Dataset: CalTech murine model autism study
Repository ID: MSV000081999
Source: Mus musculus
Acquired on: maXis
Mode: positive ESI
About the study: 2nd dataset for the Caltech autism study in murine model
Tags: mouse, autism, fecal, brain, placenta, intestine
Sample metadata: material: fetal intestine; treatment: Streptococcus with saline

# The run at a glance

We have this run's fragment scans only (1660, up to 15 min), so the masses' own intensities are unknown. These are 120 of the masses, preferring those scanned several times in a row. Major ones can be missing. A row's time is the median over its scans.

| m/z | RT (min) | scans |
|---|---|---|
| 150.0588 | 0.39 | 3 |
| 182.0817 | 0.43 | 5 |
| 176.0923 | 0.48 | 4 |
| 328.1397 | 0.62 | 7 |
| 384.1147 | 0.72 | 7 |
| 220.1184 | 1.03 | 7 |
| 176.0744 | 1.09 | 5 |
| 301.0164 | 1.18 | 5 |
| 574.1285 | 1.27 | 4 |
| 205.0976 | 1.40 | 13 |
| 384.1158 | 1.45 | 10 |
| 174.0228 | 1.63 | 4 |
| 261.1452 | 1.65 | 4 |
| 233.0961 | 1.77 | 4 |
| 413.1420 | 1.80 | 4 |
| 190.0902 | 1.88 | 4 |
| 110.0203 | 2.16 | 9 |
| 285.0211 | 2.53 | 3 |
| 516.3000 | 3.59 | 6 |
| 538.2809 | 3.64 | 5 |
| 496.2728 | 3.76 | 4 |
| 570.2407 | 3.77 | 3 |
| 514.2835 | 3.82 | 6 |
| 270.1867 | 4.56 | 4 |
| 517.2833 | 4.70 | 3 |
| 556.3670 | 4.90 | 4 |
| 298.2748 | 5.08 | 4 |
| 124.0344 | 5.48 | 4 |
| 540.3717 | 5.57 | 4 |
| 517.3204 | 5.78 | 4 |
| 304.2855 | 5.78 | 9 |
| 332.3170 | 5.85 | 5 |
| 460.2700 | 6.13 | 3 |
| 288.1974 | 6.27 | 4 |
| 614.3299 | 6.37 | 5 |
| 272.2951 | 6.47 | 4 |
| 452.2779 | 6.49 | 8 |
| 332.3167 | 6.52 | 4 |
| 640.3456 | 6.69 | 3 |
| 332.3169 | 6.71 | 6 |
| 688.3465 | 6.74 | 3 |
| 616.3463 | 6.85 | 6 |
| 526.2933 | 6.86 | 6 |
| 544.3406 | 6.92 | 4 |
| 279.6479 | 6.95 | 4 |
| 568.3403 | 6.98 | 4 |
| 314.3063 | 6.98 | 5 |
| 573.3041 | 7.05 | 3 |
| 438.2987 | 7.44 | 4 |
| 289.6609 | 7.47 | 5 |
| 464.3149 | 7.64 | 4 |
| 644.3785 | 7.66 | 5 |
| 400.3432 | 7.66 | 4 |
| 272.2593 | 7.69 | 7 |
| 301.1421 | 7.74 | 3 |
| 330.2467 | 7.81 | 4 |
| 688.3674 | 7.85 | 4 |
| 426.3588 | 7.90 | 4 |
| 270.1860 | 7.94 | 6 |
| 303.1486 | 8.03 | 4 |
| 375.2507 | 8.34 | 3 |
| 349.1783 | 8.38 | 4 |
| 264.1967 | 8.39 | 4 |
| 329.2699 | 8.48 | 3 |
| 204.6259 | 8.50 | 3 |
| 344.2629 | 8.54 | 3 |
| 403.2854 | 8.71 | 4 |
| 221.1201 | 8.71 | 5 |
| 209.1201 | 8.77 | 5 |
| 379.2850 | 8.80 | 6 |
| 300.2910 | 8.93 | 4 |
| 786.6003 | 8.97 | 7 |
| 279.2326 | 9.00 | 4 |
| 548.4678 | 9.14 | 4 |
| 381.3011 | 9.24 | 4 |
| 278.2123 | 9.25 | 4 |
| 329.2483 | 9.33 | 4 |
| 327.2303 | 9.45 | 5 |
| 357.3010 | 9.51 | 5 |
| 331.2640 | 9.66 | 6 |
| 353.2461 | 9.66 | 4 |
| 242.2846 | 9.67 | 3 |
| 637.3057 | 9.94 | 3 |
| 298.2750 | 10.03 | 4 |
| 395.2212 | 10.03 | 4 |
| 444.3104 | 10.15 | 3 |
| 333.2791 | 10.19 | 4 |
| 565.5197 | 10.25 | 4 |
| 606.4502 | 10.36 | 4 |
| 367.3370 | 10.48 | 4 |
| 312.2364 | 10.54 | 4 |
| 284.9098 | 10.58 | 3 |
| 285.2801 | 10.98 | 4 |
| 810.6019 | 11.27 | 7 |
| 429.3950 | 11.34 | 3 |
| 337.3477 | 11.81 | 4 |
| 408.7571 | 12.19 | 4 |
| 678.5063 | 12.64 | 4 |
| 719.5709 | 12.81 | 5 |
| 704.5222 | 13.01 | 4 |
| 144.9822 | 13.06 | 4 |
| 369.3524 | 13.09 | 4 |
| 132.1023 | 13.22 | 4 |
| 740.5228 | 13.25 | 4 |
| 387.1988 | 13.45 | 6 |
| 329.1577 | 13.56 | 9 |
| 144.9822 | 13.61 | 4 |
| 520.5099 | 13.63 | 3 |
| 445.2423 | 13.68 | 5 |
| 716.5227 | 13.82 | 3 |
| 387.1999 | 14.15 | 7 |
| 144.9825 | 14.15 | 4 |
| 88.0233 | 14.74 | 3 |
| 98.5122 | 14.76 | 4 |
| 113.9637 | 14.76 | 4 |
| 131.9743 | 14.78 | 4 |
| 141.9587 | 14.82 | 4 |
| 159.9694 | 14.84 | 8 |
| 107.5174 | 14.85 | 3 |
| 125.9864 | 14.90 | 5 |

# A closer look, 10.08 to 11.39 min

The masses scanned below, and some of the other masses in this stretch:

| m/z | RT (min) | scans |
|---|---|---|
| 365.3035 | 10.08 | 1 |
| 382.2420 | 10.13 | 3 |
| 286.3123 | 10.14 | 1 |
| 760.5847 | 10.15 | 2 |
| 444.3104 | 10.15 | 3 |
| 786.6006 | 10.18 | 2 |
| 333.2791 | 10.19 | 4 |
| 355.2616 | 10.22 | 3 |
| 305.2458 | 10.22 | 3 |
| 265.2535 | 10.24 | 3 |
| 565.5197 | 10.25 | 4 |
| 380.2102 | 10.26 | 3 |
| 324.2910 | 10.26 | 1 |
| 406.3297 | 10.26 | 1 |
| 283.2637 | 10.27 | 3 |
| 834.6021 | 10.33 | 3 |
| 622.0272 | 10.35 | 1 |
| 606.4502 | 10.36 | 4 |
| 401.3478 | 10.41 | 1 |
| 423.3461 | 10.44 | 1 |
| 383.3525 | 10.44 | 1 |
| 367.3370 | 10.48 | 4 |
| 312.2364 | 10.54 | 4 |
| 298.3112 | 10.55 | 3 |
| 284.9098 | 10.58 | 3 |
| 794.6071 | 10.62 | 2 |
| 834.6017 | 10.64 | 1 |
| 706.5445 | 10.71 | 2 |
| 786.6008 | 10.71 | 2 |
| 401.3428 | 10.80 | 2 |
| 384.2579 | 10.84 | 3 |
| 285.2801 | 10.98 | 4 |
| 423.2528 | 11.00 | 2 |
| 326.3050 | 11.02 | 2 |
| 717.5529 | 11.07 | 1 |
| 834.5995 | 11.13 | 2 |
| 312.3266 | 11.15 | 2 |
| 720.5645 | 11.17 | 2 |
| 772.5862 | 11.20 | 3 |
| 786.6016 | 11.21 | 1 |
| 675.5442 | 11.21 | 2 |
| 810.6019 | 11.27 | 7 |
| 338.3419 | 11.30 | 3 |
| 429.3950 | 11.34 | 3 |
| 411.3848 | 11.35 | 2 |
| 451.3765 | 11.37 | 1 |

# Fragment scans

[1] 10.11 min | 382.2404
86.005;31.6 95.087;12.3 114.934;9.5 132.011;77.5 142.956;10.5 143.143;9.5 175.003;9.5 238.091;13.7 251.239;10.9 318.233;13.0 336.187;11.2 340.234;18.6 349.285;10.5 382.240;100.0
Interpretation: Formula: undetermined. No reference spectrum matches.

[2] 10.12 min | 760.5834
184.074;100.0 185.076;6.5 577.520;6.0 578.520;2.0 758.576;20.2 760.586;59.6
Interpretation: [M+H]+ of PC 34:1, C42H82NO8P (rule-based lipid annotation).

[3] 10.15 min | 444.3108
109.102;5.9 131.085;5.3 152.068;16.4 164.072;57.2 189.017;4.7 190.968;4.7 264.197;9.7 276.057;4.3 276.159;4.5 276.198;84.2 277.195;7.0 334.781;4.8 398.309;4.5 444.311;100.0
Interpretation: Ion formula probably C27H42NO4+. (p = 0.55)

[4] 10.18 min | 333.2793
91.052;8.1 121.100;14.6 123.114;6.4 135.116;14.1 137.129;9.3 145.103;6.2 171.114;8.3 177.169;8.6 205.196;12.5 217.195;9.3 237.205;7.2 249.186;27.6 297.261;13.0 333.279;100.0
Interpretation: The ion is C22H37O2+.

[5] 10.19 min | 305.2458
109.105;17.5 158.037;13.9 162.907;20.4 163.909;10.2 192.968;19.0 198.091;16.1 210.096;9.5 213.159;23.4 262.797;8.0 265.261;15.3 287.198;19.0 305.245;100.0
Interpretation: The ion is C18H34NaO2+. This ion alone may not settle the call.

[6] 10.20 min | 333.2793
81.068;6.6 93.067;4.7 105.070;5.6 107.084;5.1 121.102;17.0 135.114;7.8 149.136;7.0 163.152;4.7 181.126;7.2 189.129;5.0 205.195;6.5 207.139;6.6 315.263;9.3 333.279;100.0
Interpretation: The ion is C22H37O2+.

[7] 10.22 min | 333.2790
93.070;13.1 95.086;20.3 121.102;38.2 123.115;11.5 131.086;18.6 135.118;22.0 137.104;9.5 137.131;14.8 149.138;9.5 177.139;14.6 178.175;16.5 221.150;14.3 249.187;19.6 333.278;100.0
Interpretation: The ion is C22H37O2+.

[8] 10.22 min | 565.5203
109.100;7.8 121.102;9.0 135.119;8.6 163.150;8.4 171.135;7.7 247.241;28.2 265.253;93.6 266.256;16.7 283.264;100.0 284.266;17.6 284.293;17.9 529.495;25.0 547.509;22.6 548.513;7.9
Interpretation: Losses from the precursor: H2O to 547.509. The ion is C36H69O4+. A better scan would help confirm this. (p = 0.96)

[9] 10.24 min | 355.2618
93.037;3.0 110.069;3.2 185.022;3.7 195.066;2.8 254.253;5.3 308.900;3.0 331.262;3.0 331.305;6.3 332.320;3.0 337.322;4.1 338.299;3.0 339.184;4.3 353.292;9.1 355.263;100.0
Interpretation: The ion is C22H36NaO2+. This ion alone may not settle the call.

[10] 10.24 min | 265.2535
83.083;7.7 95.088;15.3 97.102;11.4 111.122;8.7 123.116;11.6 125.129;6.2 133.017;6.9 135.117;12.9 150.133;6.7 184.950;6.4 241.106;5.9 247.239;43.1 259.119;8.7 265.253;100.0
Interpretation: The ion is C18H33O+.

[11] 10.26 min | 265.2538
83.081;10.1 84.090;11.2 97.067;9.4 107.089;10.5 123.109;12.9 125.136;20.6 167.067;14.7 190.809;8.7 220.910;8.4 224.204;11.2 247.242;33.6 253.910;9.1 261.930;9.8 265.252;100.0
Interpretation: Ion formula probably C18H33O+.

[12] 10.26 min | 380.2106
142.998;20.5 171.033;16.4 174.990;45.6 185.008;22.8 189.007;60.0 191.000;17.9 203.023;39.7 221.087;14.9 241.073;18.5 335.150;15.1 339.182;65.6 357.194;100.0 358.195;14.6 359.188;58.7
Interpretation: Likely metal adduct ion. (p = 0.67)

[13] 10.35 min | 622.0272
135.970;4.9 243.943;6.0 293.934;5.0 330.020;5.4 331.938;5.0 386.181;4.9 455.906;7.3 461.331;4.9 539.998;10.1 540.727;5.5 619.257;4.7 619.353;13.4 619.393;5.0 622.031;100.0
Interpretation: Formula: undetermined. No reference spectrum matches.

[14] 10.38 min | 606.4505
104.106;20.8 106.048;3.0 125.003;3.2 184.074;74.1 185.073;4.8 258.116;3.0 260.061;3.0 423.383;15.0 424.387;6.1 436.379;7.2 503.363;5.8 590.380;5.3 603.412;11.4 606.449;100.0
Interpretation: Likely the lipid LPC 24:1 (C32H64NO7P, [M+H]+). A better scan would help confirm this. (p = 0.71)

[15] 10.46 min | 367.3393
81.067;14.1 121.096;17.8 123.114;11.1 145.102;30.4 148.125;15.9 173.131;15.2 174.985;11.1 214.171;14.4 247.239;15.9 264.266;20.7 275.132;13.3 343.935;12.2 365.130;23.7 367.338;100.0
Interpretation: Low-mass fragments fit 145.102 C11H13+. Formula: undetermined. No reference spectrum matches.

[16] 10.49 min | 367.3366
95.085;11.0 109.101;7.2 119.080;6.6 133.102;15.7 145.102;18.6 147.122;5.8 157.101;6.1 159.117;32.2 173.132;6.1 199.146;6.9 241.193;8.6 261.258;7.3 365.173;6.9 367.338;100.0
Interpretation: Ion formula probably C27H43+.

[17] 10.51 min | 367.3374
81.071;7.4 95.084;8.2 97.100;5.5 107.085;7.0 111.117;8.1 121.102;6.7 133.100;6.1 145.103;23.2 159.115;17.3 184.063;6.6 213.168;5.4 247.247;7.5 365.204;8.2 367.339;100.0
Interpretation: Ion formula probably C27H43+. A better scan would help confirm this.

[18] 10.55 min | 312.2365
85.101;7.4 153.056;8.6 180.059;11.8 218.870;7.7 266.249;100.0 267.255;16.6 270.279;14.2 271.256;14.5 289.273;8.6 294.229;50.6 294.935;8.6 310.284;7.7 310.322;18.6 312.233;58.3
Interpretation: Low-mass fragments fit 85.101 C6H13+. Formula: undetermined. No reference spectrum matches.

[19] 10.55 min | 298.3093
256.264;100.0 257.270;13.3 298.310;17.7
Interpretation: Ion C19H40NO+, likely [M+H]+ of C19H39NO; structure open. (p = 0.99). Class: Fatty Acyls.
Ranked candidates for C19H39NO [M+H]+:
  Hexadecanoic acid propylamide, CCCCCCCCCCCCCCCC(=O)NCCC (0.15)
  Palmitoylisopropylamide, CCCCCCCCCCCCCCCC(=O)NC(C)C (0.09)
  none of these (0.76)

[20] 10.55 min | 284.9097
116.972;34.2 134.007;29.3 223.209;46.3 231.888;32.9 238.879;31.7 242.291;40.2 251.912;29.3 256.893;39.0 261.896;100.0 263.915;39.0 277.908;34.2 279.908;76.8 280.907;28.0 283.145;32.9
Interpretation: Likely inorganic or metal-containing ion. (p = 0.65)

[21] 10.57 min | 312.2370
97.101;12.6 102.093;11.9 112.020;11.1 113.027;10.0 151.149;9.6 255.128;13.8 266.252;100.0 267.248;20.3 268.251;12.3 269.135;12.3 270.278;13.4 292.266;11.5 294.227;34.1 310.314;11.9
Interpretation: Losses from the precursor: H2O to 294.227. Low-mass fragments fit 151.149 C11H19+, 97.101 C7H13+. Formula: undetermined. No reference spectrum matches.

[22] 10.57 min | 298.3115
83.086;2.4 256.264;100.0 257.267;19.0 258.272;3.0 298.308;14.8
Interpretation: Losses from the precursor: C3H6 to 256.264. Ion C19H40NO+, likely [M+H]+ of C19H39NO; structure open. (p = 0.92) Class: Fatty Acyls. A better scan would help confirm this.

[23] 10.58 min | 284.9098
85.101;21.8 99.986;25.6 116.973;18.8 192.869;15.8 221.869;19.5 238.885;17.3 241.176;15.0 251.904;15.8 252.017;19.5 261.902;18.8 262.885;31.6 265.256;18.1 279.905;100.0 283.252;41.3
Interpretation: Likely inorganic or metal-containing ion. (p = 0.65)

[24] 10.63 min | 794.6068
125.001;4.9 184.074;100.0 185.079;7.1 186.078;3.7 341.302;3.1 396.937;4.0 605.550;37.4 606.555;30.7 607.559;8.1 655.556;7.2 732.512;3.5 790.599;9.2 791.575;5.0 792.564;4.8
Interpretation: Lipid: PC O-38:5 (C46H84NO7P, [M+H]+).

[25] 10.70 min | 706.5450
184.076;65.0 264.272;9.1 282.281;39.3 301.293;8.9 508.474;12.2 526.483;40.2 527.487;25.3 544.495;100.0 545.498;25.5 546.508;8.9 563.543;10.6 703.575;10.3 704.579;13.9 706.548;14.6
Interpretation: Losses from the precursor: C6H10O5 to 544.495, C6H12O6 to 526.483. Formula: undetermined. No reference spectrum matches.

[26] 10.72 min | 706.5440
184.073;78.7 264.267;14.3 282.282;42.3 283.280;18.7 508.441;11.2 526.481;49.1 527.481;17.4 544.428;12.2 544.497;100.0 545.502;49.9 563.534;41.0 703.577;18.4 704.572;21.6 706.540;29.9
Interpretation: Losses from the precursor: C6H12O6 to 526.481. Formula: undetermined. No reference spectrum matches.

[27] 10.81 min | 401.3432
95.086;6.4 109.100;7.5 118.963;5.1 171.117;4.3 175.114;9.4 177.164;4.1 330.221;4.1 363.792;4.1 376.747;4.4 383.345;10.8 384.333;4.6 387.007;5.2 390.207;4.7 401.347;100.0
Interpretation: Low-mass fragments fit 171.117 C13H15+, 95.086 C7H11+. Formula: undetermined. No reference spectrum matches.

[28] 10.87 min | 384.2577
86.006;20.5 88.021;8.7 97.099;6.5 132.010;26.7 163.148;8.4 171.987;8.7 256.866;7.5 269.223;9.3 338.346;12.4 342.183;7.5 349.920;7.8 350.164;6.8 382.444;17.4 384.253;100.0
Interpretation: Low-mass fragments fit 163.148 C12H19+. Formula: undetermined. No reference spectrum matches.

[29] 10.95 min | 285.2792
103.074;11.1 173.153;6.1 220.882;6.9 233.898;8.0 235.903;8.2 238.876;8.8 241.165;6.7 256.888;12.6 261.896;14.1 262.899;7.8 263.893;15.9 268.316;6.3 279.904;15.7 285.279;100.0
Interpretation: Ion formula probably C18H37O2+.

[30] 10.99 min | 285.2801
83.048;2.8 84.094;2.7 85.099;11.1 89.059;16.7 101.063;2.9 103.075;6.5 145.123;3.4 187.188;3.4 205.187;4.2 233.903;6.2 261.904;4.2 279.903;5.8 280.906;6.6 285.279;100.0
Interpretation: Ion formula probably C18H37O2+. A better scan would help confirm this.

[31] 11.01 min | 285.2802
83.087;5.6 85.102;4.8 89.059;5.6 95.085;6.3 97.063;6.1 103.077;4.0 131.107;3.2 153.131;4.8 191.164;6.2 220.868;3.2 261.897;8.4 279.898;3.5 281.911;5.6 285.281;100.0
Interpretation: Ion formula probably C18H37O2+.

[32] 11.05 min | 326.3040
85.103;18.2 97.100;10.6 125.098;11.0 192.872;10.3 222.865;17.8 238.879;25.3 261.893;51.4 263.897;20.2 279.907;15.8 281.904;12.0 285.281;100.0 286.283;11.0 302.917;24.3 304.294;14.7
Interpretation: Ion formula probably C20H40NO2+. A better scan would help confirm this. Much of the strong signal is not assigned to this ion.

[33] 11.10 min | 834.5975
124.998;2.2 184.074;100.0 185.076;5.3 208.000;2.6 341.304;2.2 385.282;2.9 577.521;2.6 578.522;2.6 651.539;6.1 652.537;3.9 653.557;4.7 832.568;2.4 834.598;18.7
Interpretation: Level 3: PC 40:6 | C48H84NO8P | [M+H]+.

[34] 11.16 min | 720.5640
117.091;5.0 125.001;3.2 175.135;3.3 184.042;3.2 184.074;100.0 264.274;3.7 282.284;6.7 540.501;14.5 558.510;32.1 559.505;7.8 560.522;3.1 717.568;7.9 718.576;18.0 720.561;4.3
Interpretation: Losses from the precursor: C6H10O5 to 558.510, C6H12O6 to 540.501. Formula: undetermined. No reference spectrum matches.

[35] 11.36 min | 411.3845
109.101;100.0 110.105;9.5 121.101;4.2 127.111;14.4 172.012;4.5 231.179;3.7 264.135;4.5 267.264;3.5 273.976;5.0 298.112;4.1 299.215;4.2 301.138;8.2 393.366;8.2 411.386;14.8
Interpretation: The ion is C26H51O3+. (p = 0.93)

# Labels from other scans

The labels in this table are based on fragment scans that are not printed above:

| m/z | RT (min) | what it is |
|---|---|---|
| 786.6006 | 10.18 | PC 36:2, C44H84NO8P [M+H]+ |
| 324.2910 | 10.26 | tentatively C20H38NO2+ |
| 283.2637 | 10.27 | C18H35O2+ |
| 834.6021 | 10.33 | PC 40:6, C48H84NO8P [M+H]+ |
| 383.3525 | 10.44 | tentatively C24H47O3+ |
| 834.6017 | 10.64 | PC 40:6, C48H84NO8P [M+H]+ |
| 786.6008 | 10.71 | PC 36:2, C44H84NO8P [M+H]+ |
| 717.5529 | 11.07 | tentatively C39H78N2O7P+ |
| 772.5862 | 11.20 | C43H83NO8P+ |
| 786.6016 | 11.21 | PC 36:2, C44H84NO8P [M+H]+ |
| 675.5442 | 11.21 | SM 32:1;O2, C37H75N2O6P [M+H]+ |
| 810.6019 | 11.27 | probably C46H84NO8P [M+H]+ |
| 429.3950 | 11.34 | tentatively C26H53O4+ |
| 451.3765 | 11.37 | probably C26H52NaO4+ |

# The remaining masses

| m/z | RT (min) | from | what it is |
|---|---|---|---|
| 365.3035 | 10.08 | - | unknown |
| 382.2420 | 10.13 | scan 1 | unknown |
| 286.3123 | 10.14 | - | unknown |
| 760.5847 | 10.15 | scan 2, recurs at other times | PC 34:1, C42H82NO8P [M+H]+ (perhaps background, or a peak's tail) |
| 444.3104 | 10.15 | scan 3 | tentatively C27H42NO4+ |
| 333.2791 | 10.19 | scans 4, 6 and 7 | probably C22H37O2+ |
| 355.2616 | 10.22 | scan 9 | probably C22H36NaO2+ |
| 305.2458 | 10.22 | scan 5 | probably C18H34NaO2+ |
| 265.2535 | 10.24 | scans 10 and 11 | probably C18H33O+ |
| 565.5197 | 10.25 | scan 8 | probably C36H69O4+ |
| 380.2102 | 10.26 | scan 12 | probably a metal adduct ion |
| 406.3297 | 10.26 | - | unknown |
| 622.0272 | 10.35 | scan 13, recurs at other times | unknown (perhaps background, or a peak's tail) |
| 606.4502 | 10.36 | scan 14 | likely LPC 24:1, C32H64NO7P [M+H]+ |
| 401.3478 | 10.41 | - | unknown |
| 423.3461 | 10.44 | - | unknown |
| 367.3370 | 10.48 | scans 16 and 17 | tentatively C27H43+ |
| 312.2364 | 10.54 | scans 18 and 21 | unknown |
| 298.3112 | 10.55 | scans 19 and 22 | probably C19H39NO [M+H]+ |
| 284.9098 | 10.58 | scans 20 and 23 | probably an inorganic or metal-containing ion |
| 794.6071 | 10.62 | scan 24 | PC O-38:5, C46H84NO7P [M+H]+ |
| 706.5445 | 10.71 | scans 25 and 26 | unknown |
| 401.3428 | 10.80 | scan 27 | unknown |
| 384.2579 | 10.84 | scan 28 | unknown |
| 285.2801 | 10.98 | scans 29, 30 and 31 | tentatively C18H37O2+ |
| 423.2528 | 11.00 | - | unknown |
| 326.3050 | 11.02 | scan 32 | tentatively C20H40NO2+ (the spectrum may be mixed) |
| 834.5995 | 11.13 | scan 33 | PC 40:6, C48H84NO8P [M+H]+ |
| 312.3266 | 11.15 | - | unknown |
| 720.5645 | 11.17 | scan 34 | unknown |
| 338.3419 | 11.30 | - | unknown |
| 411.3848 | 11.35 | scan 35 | C26H51O3+ |